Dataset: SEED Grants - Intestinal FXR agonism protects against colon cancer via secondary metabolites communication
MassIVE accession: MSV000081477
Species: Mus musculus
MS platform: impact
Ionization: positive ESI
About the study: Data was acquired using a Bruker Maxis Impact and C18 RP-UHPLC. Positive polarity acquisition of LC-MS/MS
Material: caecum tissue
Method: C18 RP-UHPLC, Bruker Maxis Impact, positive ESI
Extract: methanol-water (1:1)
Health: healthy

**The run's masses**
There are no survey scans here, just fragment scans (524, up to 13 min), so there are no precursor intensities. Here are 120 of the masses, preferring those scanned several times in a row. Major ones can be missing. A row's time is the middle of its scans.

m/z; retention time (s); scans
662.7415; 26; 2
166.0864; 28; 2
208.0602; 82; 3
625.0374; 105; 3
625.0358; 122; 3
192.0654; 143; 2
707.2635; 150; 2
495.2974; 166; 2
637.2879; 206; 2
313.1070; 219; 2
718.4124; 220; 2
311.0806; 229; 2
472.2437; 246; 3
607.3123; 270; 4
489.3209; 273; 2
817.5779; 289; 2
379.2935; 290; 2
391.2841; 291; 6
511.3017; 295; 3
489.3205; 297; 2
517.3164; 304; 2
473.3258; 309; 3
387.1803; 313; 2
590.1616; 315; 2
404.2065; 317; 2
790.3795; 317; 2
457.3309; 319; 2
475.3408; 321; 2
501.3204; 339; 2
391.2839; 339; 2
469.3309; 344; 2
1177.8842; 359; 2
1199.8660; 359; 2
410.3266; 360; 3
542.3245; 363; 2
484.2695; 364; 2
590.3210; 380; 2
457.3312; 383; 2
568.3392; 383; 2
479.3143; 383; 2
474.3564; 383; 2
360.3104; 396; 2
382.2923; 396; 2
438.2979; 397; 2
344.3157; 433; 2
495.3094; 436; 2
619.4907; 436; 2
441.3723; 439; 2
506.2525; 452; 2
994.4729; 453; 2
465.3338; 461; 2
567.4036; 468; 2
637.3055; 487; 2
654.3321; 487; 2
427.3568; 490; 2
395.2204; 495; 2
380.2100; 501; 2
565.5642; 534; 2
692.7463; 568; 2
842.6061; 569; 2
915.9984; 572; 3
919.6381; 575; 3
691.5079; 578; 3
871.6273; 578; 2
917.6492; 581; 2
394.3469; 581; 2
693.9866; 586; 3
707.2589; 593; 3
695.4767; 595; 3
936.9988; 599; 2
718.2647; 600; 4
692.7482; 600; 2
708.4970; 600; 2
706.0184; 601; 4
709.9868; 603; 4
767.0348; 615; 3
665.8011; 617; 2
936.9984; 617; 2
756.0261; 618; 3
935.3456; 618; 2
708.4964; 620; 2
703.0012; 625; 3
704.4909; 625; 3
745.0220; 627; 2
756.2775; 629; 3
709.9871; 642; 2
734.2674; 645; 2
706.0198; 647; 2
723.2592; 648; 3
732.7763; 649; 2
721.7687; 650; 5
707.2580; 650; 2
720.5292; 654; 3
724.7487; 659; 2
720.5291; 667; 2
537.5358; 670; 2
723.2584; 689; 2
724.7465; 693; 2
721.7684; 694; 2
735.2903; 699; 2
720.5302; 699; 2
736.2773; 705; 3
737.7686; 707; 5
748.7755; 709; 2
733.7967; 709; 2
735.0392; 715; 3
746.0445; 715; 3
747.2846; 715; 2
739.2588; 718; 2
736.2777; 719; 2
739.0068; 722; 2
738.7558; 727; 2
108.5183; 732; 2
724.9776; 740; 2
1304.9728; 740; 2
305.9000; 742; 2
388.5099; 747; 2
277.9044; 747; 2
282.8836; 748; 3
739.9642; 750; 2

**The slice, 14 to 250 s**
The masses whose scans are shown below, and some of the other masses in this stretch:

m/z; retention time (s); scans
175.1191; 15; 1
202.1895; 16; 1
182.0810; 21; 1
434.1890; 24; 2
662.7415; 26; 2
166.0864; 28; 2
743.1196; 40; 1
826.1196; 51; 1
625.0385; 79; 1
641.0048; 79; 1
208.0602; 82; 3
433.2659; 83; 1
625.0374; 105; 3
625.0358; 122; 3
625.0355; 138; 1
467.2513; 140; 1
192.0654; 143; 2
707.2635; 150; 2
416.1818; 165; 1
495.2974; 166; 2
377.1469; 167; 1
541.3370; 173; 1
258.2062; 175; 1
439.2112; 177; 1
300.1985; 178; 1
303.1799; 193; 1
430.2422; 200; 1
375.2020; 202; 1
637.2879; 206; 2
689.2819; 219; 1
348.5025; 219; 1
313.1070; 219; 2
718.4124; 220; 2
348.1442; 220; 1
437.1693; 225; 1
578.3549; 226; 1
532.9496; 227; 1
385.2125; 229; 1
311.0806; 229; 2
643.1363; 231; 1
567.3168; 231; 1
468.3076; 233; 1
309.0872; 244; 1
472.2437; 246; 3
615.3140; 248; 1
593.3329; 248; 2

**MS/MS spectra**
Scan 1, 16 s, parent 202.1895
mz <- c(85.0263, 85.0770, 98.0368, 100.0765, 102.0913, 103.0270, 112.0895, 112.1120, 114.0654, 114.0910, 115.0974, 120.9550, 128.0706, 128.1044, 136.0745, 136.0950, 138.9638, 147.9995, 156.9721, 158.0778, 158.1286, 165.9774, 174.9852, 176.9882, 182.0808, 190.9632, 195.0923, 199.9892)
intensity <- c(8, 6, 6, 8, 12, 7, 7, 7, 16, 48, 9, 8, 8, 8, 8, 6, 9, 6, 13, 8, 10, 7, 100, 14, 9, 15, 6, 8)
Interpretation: Small ions: 158.1286 C7H16N3O+, 112.1120 C7H14N+, 102.0913 C5H12NO+. No formula scored well. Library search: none.

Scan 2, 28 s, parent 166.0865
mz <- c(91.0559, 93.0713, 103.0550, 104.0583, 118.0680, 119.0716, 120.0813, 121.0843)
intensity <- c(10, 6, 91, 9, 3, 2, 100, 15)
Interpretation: [M+H]+ of C9H11NO2, probably Phenylalanine, NC(Cc1ccccc1)C(=O)O. Class: Carboxylic acids and derivatives. A better scan would help confirm this.
Annotated peaks:
  103.0550 C8H7+
  120.0813 C8H10N+ phenylalanine immonium
Possible structures for C9H11NO2 [M+H]+ (probability):
  Phenylalanine, NC(Cc1ccccc1)C(=O)O 0.86
  none of these 0.14

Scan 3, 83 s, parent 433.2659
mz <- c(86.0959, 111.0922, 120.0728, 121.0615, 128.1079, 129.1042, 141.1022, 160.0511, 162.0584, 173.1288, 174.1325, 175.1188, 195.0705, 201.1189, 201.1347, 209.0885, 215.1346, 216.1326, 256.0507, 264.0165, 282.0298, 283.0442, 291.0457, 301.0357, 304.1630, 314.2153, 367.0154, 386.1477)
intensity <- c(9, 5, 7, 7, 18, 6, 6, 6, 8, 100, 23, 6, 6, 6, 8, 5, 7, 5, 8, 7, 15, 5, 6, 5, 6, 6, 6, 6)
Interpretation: Small ions: 173.1288 C8H17N2O2+, 141.1022 C7H13N2O+, 111.0922 C6H11N2+, 86.0959 C5H12N+. No formula scored well. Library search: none.

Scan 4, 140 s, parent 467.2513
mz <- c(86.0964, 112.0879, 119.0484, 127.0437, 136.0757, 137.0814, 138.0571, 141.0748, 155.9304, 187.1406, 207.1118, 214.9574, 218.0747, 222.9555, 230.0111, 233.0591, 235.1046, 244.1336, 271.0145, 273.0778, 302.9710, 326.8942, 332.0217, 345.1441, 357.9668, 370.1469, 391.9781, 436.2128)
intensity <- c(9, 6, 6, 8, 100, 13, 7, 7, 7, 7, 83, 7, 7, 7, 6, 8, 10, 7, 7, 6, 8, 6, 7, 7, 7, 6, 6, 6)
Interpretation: Ion formula probably C22H35N4O7+. A better scan would help confirm this.
Annotated peaks:
  86.0964 C5H12N+
  119.0484 C8H7O+
  136.0757 C8H10NO+
  233.0591 C16H9O2+
  235.1046 C7H15N4O5+
  244.1336 C15H18NO2+
Possible structures for C22H34N4O7 [M+H]+ (probability):
  CCC(C)C(NC(=O)C(C)NC(=O)C(N)Cc1ccc(O)cc1)C(=O)NC(C(=O)O)C(C)O 0.11
  none of these 0.89

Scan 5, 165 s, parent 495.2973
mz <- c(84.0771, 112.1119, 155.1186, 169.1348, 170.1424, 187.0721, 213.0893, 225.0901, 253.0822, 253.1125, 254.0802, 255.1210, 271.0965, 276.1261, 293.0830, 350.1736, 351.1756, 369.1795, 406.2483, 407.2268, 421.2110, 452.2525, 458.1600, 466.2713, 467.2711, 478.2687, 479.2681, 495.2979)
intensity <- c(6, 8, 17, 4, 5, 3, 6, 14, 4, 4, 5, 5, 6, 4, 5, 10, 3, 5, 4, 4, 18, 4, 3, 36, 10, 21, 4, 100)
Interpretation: Ion C28H39N4O4+, likely [M+H]+ of C28H38N4O4; structure open. A better scan would help confirm this.
Annotated peaks:
  112.1119 C7H14N+
  155.1186 C8H15N2O+
  187.0721 C7H11N2O4+
  213.0893 C12H11N3O+•
  225.0901 C13H11N3O+•
  254.0802 C13H10N4O2+•
  255.1210 C11H17N3O4+•
  271.0965 C16H15O4+
  276.1261 C18H16N2O+•
  350.1736 C20H22N4O2+•
  369.1795 C21H25N2O4+
  406.2483 C25H32N3O2+
  421.2110 C25H29N2O4+
  466.2713 C27H36N3O4+
  478.2687 C28H36N3O4+
  495.2979 C28H39N4O4+ precursor

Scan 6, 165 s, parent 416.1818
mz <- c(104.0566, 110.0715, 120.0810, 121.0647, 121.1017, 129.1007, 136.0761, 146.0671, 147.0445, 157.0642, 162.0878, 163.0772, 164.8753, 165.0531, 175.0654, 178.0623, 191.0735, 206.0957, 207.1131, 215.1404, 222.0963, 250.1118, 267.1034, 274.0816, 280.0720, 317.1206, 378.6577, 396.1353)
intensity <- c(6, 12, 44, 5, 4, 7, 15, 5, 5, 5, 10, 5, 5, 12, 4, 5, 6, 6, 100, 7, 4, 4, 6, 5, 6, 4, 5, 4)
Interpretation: Ion formula probably C21H26N3O6+.
Annotated peaks:
  110.0715 C5H8N3+
  120.0810 C8H10N+
  121.0647 C8H9O+
  121.1017 C9H13+
  136.0761 C8H10NO+
  147.0445 C9H7O2+
  157.0642 C11H9O+
  162.0878 C5H12N3O3+
  165.0531 C7H7N3O2+•
  206.0957 C15H12N+
  207.1131 C11H15N2O2+
  274.0816 C13H12N3O4+
Possible structures for C21H25N3O6 [M+H]+ (probability):
  Ser-Phe-Tyr, NC(CO)C(=O)NC(Cc1ccccc1)C(=O)NC(Cc1ccc(O)cc1)C(=O)O 0.23
  Tyr-Ala-Tyr, CC(NC(=O)C(N)Cc1ccc(O)cc1)C(=O)NC(Cc1ccc(O)cc1)C(=O)O 0.09
  Ala-Tyr-Tyr, CC(N)C(=O)NC(Cc1ccc(O)cc1)C(=O)NC(Cc1ccc(O)cc1)C(=O)O 0.08
  Phe-Ser-Tyr, NC(Cc1ccccc1)C(=O)NC(CO)C(=O)NC(Cc1ccc(O)cc1)C(=O)O 0.05
  none of these 0.55

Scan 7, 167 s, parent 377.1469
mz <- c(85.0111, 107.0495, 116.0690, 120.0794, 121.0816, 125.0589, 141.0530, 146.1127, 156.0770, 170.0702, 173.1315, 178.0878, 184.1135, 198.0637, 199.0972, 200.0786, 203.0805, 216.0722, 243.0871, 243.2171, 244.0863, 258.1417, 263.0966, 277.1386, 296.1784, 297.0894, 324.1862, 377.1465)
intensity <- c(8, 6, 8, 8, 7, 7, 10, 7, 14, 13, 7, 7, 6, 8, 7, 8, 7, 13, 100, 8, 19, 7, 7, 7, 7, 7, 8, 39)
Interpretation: Ion formula probably C20H22N2NaO4+.
Annotated peaks:
  107.0495 C7H7O+
  120.0794 C6H11NNa+
  125.0589 C7H9O2+
  141.0530 C5H10NaO3+
  170.0702 C10H11NaO+•
  199.0972 C10H15O4+
  243.0871 C12H14NNaO3+•
  244.0863 C16H13NaO+•
  377.1465 C20H22N2NaO4+ precursor

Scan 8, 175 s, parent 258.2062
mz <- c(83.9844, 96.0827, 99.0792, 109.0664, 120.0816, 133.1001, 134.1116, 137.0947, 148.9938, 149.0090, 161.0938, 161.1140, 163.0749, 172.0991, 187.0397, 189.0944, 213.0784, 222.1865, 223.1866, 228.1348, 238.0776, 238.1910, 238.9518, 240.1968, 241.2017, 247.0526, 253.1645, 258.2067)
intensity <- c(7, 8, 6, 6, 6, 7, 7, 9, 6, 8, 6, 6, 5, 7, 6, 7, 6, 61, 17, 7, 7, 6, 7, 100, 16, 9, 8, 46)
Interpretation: Ion C14H28NO3+, likely [M+H]+ of C14H27NO3; structure open.
Annotated peaks:
  120.0816 C8H10N+
  240.1968 C14H26NO2+
  258.2067 C14H28NO3+ precursor

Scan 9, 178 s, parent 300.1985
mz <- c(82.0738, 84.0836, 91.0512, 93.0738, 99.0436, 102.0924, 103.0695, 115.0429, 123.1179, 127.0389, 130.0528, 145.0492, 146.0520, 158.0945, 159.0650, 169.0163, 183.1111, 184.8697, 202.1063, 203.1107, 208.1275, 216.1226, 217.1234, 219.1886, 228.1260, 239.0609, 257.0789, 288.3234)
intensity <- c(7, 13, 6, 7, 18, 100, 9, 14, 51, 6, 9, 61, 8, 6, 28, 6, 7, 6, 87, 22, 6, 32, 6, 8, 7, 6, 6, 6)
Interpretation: Likely magnesium adduct ion: MgC12H31NO4Na+.

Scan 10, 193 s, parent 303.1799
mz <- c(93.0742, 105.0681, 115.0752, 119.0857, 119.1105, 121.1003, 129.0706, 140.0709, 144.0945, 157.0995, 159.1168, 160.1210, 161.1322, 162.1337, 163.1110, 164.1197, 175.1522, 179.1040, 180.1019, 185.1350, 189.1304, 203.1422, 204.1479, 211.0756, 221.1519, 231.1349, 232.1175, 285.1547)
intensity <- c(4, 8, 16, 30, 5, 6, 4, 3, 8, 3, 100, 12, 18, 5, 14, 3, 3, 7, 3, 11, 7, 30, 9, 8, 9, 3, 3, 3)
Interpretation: Ion formula probably C15H27O6+. A better scan would help confirm this.
Annotated peaks:
  115.0752 C6H11O2+
  119.0857 C9H11+
  121.1003 C9H13+
  159.1168 C12H15+
  161.1322 C12H17+
  163.1110 C11H15O+

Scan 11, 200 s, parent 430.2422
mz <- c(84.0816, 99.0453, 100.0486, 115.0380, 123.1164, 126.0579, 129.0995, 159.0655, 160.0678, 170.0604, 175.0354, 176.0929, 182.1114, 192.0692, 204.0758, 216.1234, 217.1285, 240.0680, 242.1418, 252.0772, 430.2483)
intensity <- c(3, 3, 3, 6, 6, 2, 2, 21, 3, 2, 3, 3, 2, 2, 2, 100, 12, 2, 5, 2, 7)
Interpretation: [M+H]+ of C21H35NO8; best candidate, uncertain: COC(=O)CCC(=O)OCCN1C(C)(C)CC(OC(=O)CCC(=O)OC)CC1(C)C. Class: Carboxylic acids and derivatives. A better scan would help confirm this.
Annotated peaks:
  123.1164 C9H15+
  159.0655 C7H11O4+
  216.1234 C10H18NO4+
  430.2483 C21H36NO8+ precursor
Possible structures for C21H35NO8 [M+H]+ (probability):
  COC(=O)CCC(=O)OCCN1C(C)(C)CC(OC(=O)CCC(=O)OC)CC1(C)C 0.62
  none of these 0.38

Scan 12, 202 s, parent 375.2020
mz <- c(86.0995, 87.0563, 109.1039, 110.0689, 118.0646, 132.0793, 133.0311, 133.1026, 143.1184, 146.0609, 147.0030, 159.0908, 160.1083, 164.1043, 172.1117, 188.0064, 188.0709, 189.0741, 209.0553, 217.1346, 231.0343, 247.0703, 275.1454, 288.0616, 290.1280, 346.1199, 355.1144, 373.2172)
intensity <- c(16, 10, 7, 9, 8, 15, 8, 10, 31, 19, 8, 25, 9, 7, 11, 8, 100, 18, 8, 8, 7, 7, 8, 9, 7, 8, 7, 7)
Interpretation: Ion formula probably C19H27N4O4+.
Annotated peaks:
  87.0563 C3H7N2O+
  118.0646 C8H8N+
  143.1184 C7H15N2O+
  146.0609 C9H8NO+
  159.0908 C10H11N2+
  160.1083 C6H14N3O2+
  172.1117 C12H14N+
  188.0709 C11H10NO2+
  209.0553 C9H9N2O4+
  217.1346 C13H17N2O+
  290.1280 C18H16N3O+
Possible structures for C19H26N4O4 [M+H]+ (probability):
  CC(C)CC(NC(=O)CN)C(=O)NC(Cc1c[nH]c2ccccc12)C(=O)O 0.20
  CC(NC(=O)C(N)C(C)C)C(=O)NC(Cc1c[nH]c2ccccc12)C(=O)O 0.08
  CCC(C)C(N)C(=O)NCC(=O)NC(Cc1c[nH]c2ccccc12)C(=O)O 0.04
  CC(C)CC(N)C(=O)NCC(=O)NC(Cc1c[nH]c2ccccc12)C(=O)O 0.03
  none of these 0.65

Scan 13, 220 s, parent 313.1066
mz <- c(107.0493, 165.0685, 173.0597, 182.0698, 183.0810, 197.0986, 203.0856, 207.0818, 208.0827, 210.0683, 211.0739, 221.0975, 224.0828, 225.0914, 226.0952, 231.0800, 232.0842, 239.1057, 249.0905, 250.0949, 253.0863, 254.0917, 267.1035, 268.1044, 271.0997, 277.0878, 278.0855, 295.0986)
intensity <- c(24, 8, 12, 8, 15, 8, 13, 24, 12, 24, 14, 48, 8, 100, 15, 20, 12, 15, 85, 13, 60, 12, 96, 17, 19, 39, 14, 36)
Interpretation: Ion formula probably C18H17O5+. A better scan would help confirm this.

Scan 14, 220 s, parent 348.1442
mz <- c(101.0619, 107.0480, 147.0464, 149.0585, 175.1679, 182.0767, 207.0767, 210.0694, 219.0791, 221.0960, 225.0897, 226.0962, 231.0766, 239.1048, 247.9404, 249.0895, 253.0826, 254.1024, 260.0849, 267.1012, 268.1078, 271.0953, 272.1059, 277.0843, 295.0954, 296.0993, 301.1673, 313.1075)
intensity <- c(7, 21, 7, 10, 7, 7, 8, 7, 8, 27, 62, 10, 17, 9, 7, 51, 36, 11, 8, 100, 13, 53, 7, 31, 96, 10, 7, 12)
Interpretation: Ion formula C18H22NO6+; adduct and structure open. A better scan would help confirm this.

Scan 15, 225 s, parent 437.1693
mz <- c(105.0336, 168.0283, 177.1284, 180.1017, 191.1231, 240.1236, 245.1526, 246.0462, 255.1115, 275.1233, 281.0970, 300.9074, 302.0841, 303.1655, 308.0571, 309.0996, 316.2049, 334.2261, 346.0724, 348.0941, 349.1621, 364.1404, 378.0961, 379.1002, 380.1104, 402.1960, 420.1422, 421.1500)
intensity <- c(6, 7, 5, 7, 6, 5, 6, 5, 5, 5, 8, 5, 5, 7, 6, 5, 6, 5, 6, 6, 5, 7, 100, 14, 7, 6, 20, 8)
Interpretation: Precursor loses NH3 to 420.1422, C3H9N to 378.0961. Candidate ion formulas, none certain: C16H29N4O8S+ 0.30. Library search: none.

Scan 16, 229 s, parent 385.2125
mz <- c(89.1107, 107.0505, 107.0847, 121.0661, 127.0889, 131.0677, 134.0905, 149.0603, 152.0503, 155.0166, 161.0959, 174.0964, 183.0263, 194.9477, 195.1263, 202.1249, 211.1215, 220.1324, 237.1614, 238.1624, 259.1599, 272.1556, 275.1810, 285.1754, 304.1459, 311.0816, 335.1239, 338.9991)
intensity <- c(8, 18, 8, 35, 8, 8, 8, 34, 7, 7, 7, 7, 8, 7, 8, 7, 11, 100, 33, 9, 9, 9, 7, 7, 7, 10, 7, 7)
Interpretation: Ion formula probably C22H29N2O4+.
Annotated peaks:
  107.0847 C8H11+
  149.0603 C9H9O2+
  152.0503 C11H6N+
  161.0959 C11H13O+
  220.1324 C13H18NO2+

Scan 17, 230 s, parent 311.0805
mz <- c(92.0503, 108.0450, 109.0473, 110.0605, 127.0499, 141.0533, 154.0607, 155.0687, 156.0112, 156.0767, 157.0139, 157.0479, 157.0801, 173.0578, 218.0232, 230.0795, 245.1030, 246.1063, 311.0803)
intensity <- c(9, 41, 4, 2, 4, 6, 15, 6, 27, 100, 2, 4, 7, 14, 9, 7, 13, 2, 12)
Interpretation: [M+H]+ of C12H14N4O4S, probably Sulfadimethoxine, COc1cc(NS(=O)(=O)c2ccc(N)cc2)nc(OC)n1. Class: Benzene and substituted derivatives.
Annotated peaks:
  92.0503 C6H6N+ (piece *c1ccc(N)cc1)
  108.0450 C6H6NO+
  154.0607 C6H8N3O2+ (piece *Nc1cc(OC)nc(OC)n1)
  156.0112 C6H6NO2S+ (piece *S(=O)(=O)c1ccc(N)cc1)
  156.0767 C6H10N3O2+ (piece *Nc1cc(OC)nc(OC)n1)
  173.0578 C9H7N3O+•
  218.0232 C6H8N3O4S+ (piece *S(=O)(=O)Nc1cc(OC)nc(OC)n1)
  245.1030 C12H13N4O2+
  311.0803 C12H15N4O4S+ precursor
Possible structures for C12H14N4O4S [M+H]+ (probability):
  Sulfadimethoxine, COc1cc(NS(=O)(=O)c2ccc(N)cc2)nc(OC)n1 0.79
  sulphamoprine, COc1cc(OC)nc(NS(=O)(=O)c2ccc(N)cc2)n1 0.09
  Sulfadoxine, COc1ncnc(NS(=O)(=O)c2ccc(N)cc2)c1OC 0.05
  none of these 0.07

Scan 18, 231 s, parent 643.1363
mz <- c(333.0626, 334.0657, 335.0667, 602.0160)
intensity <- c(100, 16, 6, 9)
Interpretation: Comes out with scan 17, and the two masses fit one molecule, C12H14N4O4S, as [M+H]+ there and [2M+Na]+ here. That would make the ion C24H28N8NaO8S2+.

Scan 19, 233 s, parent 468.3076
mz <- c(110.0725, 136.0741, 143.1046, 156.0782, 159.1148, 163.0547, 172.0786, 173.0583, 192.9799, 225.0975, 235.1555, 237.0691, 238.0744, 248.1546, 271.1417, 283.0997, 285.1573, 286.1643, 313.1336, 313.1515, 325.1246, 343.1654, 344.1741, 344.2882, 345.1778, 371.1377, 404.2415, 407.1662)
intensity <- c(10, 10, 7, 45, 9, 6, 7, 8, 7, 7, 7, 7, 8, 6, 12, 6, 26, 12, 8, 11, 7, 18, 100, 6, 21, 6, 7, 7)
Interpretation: Ion formula probably C24H42N3O6+. A better scan would help confirm this.

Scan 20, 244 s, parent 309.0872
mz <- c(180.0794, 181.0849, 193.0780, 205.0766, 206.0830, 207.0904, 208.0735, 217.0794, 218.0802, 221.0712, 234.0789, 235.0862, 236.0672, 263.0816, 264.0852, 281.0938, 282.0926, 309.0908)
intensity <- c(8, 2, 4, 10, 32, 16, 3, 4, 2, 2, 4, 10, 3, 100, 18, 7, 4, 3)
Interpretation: Ion C17H13N2O4+, likely [M+H]+ of C17H12N2O4; structure open. A better scan would help confirm this.
Annotated peaks:
  205.0766 C14H9N2+
  206.0830 C14H10N2+•
  235.0862 C15H11N2O+
  263.0816 C16H11N2O2+
  309.0908 C17H13N2O4+ precursor
Possible structures for C17H12N2O4 [M+H]+ (probability):
  Flazin, O=C(O)c1cc2c([nH]c3ccccc32)c(-c2ccc(CO)o2)n1 0.38
  Chaetominedione, O=c1[nH]c(O)c2cc3ccccc3nc2c1-c1ccc(CO)o1 0.07
  none of these 0.55

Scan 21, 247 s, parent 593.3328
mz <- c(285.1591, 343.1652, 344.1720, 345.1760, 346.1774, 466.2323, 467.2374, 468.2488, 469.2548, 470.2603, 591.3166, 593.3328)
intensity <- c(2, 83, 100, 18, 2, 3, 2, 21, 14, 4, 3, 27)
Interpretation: Ion C33H45N4O6+, likely [M+H]+ of C33H44N4O6; structure open. Class: Tetrapyrroles and derivatives.
Annotated peaks:
  343.1652 C19H23N2O4+
  344.1720 C19H24N2O4+•
  468.2488 C26H34N3O5+
  593.3328 C33H45N4O6+ precursor
Possible structures for C33H44N4O6 [M+H]+ (probability):
  CCC1=C(C)C(=O)NC1CC1=NC(=Cc2[nH]c(CC3NC(=O)C(CC)C3C)c(C)c2CCC(=O)O)C(CCC(=O)O)=C1C (in silico) 0.12
  CCC=C(C)C(Cc1[nH]c(C=C2N=C(CC3NC(=O)C(C)=C3CC)C(C)=C2CCC(=O)O)c(CCC(=O)O)c1C)NC=O 0.04
  none of these 0.84

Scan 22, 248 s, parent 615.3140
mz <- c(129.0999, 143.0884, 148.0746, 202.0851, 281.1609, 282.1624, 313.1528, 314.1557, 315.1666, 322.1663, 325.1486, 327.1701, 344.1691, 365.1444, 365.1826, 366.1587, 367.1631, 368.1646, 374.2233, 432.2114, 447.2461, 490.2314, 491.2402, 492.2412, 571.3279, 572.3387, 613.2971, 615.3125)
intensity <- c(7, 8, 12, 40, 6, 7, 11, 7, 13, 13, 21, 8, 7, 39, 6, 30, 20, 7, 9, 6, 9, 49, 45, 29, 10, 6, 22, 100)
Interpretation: Appears at about the same time as scan 21, and together they fit one molecule, C33H44N4O6, as [M+H]+ there and [M+Na]+ here. [M+Na]+ of C33H44N4O6; best candidate, uncertain: Urobilinogen, CCC1=C(C)C(Cc2[nH]c(Cc3[nH]c(CC4NC(=O)C(C)=C4CC)c(C)c3CCC(=O)O)c(CCC(=O)O)c2C)NC1=O.
Annotated peaks:
  148.0746 C7H8N4+•
  202.0851 C10H10N4O+•
  281.1609 C13H21N4O3+
  282.1624 C19H22O2+•
  313.1528 C16H22N2NaO3+
  315.1666 C13H23N4O5+
  322.1663 C17H24NO5+
  325.1486 C12H22N4NaO5+
  327.1701 C19H23N2O3+
  344.1691 C14H24N4O6+•
  366.1587 C22H21N3NaO+
  367.1631 C19H24N2NaO4+
  374.2233 C24H28N3O+
  447.2461 C22H36N2NaO6+
  490.2314 C26H33N3NaO5+
  491.2402 C28H36NaO6+
  492.2412 C32H32N2O3+•
  571.3279 C32H44N4NaO4+
  615.3125 C33H44N4NaO6+ precursor
Possible structures for C33H44N4O6 [M+Na]+ (probability):
  Urobilinogen, CCC1=C(C)C(Cc2[nH]c(Cc3[nH]c(CC4NC(=O)C(C)=C4CC)c(C)c3CCC(=O)O)c(CCC(=O)O)c2C)NC1=O 0.57
  CCC1=C(C)C(Cc2[nH]c(Cc3[nH]c(CC4NC(=O)C(CC)=C4C)c(C)c3CCC(=O)O)c(CCC(=O)O)c2C)NC1=O 0.05
  none of these 0.38

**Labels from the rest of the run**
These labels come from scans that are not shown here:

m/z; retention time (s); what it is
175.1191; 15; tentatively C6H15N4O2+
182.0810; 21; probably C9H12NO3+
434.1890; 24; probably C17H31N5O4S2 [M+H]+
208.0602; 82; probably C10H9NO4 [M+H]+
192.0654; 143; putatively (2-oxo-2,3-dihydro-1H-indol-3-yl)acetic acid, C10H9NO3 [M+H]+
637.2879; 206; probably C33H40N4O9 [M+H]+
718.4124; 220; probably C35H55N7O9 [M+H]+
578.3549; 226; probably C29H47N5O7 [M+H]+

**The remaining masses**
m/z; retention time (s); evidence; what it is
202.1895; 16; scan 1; unknown
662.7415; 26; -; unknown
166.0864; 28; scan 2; likely Phenylalanine, C9H11NO2 [M+H]+
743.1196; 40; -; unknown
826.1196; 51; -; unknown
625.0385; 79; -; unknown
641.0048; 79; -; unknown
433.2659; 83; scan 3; unknown
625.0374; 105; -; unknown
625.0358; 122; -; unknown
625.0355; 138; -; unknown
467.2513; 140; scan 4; tentatively C22H35N4O7+
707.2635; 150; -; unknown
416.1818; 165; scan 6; tentatively C21H26N3O6+
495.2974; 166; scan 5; probably C28H38N4O4 [M+H]+
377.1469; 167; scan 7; tentatively C20H22N2NaO4+
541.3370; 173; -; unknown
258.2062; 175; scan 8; probably C14H27NO3 [M+H]+
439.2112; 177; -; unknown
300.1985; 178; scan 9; probably a magnesium adduct ion
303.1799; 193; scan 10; tentatively C15H27O6+
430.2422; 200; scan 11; tentatively COC(=O)CCC(=O)OCCN1C(C)(C)CC(OC(=O)CCC(=O)OC)CC1(C)C, C21H35NO8 [M+H]+, usually a lab contaminant
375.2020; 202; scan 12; tentatively C19H27N4O4+
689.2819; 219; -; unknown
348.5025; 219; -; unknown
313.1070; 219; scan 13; tentatively C18H17O5+
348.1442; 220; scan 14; probably C18H22NO6+
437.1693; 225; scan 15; unknown
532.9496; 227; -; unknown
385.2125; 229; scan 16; tentatively C22H29N2O4+
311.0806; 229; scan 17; likely Sulfadimethoxine, C12H14N4O4S [M+H]+, often an added standard
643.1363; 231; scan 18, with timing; probably [2M+Na]+ of the molecule that gives 311.0806 (likely Sulfadimethoxine), often an added standard
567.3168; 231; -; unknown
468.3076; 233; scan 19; tentatively C24H42N3O6+
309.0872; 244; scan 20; probably C17H12N2O4 [M+H]+
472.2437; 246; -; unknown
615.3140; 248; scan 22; tentatively Urobilinogen, C33H44N4O6 [M+Na]+
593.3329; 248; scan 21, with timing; probably [M+H]+ of the molecule that gives 615.3140 (tentatively Urobilinogen)

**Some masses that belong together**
- At 229 s, 2 masses probably come from one molecule, likely Sulfadimethoxine (C12H14N4O4S), often an added standard: 311.0806 [M+H]+ and 643.1363 [2M+Na]+.
- At 248 s, 2 masses probably come from one molecule, tentatively Urobilinogen (C33H44N4O6): 615.3140 [M+Na]+ and 593.3329 [M+H]+.